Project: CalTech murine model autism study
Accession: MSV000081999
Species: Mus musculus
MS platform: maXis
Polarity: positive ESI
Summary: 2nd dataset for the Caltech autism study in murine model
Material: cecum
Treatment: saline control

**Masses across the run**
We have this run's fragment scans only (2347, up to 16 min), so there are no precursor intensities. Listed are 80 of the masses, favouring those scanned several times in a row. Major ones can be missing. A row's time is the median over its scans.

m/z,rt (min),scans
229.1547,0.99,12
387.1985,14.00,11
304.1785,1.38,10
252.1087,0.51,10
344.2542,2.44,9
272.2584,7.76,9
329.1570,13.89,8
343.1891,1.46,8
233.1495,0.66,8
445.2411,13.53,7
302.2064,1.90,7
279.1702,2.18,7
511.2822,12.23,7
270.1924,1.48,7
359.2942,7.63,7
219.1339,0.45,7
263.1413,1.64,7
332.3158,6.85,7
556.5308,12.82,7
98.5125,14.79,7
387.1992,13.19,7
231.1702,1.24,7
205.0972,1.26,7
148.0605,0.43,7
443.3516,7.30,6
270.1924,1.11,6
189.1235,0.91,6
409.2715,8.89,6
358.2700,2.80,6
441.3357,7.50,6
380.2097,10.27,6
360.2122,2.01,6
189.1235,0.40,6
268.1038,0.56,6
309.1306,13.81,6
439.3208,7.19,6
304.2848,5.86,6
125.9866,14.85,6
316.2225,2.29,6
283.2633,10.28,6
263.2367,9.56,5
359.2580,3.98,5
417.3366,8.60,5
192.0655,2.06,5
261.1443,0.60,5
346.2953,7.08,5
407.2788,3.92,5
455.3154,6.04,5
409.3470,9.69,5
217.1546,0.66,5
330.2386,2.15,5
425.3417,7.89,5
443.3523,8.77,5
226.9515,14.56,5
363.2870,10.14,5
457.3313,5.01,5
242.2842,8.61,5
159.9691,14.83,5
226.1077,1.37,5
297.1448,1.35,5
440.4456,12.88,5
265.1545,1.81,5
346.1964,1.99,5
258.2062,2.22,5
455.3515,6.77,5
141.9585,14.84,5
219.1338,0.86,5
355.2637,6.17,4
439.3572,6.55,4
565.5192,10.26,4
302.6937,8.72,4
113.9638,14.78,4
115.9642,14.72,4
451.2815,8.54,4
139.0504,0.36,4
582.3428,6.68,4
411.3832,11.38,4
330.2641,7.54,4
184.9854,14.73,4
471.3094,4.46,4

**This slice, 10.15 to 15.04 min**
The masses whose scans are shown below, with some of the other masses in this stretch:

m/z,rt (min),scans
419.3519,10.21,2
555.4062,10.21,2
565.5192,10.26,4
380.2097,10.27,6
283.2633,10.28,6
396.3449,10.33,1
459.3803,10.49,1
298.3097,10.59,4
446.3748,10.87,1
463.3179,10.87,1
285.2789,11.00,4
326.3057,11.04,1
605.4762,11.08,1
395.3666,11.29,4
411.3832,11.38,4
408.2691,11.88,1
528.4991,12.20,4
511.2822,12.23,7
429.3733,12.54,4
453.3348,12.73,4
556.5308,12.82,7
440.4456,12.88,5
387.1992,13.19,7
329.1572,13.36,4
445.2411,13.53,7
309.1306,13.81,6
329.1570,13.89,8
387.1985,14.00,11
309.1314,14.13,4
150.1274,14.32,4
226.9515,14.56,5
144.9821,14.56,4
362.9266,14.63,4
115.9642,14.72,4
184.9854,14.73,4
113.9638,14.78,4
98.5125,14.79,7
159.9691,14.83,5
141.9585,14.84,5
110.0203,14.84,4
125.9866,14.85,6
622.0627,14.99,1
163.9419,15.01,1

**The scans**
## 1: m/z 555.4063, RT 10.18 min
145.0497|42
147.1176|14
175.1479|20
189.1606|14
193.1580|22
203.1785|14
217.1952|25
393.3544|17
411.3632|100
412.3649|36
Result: Best ion formula, uncertain: C35H55O5+. (p = 0.55).
Assigned peaks: 411.3632 C29H47O+ (C6H8O4 lost) | 217.1952 C16H25+ | 203.1785 C15H23+ | 193.1580 C13H21O+ | 175.1479 C13H19+ | 147.1176 C11H15+ | 145.0497 C6H9O4+

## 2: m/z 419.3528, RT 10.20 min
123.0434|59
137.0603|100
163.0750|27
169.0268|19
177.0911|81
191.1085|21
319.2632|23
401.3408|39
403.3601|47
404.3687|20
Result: Best ion formula, uncertain: C27H47O3+. This scan alone may not settle the call. (p = 0.70).
Assigned peaks: 401.3408 C27H45O2+ (H2O lost) | 319.2632 C21H35O2+ (C6H12O lost) | 177.0911 C11H13O2+ | 163.0750 C10H11O2+ | 137.0603 C8H9O2+ | 123.0434 C7H7O2+

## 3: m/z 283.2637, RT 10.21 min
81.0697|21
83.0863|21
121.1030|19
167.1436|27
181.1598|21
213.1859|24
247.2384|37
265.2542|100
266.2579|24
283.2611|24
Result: Ion formula C18H35O2+; adduct and structure open. This scan alone may not settle the call.

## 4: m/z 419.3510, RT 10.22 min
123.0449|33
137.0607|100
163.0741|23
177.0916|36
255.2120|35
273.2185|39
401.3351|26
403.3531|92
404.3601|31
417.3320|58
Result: Best ion formula, uncertain: C27H47O3+.

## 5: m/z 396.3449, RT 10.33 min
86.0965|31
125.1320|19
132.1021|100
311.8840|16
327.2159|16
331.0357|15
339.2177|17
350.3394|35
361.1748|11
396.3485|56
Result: Mass differences fit CH2O2 to 350.3394. Small ions: 132.1021 C6H14NO2+, 125.1320 C9H17+, 86.0965 C5H12N+.

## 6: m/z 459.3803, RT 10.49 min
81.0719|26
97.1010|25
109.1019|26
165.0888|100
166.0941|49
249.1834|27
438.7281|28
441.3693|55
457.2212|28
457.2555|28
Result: Mass differences fit H2O to 441.3693. Small ions: 97.1010 C7H13+.

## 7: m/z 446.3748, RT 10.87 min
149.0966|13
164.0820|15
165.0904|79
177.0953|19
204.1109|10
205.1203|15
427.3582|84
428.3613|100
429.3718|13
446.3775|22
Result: Small ions: 149.0966 C10H13O+.

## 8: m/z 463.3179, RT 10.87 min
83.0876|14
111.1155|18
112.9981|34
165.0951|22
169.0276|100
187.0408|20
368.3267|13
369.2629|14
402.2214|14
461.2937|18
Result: No annotation.

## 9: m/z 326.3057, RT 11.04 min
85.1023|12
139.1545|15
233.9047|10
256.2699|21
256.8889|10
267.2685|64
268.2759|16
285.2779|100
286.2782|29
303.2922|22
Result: Ion formula C20H40NO2+; adduct and structure open. (p = 0.97).
Assigned peaks: 285.2779 C18H37O2+ (C2H3N lost) | 267.2685 C18H35O+ (C2H5NO lost)

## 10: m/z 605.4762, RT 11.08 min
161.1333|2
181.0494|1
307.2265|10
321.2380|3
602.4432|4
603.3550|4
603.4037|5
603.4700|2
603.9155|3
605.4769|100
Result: Best ion formula, uncertain: C37H65O6+.

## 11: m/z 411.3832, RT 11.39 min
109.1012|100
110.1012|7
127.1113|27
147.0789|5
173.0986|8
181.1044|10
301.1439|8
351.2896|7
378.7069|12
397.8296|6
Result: Ion formula C26H51O3+; adduct and structure open. (p = 0.97).
Assigned peaks: 127.1113 C8H15O+ | 109.1012 C8H13+

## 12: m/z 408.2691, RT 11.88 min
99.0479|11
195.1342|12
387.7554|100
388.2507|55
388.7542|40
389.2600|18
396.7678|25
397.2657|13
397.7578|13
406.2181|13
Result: Not annotated.

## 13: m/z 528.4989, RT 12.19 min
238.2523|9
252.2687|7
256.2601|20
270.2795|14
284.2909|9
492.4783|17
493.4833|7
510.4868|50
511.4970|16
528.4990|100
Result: Ion C32H66NO4+, likely [M+H]+ of C32H65NO4; structure open. (p = 0.95).
Assigned peaks: 528.4990 C32H66NO4+ precursor | 510.4868 C32H64NO3+ (H2O lost) | 492.4783 C32H62NO2+ (2 H2O lost) | 270.2795 C17H36NO+ | 252.2687 C17H34N+ | 238.2523 C16H32N+

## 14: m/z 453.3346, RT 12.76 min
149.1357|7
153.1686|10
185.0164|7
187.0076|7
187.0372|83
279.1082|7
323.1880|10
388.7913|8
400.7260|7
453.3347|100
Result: Best ion formula, uncertain: C30H45O3+. This scan alone may not settle the call.

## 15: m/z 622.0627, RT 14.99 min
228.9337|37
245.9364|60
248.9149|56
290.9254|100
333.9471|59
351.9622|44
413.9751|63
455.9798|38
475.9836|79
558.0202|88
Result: Reads as inorganic or metal-containing ion. (p = 0.65)

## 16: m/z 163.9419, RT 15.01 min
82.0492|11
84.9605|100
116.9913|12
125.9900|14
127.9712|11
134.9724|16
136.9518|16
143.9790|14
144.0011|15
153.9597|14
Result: Reads as inorganic or metal-containing ion. (p = 0.65)

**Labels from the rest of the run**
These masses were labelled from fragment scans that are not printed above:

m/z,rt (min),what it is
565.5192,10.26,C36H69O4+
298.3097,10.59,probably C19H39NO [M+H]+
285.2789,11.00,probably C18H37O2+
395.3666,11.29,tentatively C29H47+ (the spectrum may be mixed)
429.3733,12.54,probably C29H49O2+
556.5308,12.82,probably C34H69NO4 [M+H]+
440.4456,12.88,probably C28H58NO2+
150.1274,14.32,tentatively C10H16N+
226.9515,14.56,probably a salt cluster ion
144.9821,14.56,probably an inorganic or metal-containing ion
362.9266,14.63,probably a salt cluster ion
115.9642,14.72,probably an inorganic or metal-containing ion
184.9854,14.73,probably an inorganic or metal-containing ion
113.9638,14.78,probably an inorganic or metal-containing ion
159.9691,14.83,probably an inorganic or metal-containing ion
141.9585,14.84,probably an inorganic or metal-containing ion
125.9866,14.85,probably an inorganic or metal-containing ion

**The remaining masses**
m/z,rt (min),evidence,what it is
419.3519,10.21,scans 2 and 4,tentatively C27H47O3+
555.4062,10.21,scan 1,tentatively C35H55O5+
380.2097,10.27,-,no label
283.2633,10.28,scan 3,probably C18H35O2+
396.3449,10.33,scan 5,no label
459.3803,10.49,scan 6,no label
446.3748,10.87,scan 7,no label
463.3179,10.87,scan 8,no label
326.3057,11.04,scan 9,C20H40NO2+
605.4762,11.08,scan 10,tentatively C37H65O6+
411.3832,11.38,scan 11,C26H51O3+
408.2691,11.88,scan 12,no label
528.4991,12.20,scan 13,probably C32H65NO4 [M+H]+
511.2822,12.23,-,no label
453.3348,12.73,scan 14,tentatively C30H45O3+
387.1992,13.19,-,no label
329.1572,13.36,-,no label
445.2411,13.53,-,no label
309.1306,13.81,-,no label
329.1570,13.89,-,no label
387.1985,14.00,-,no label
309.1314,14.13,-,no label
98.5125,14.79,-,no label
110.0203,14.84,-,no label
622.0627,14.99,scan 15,probably an inorganic or metal-containing ion
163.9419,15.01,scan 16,probably an inorganic or metal-containing ion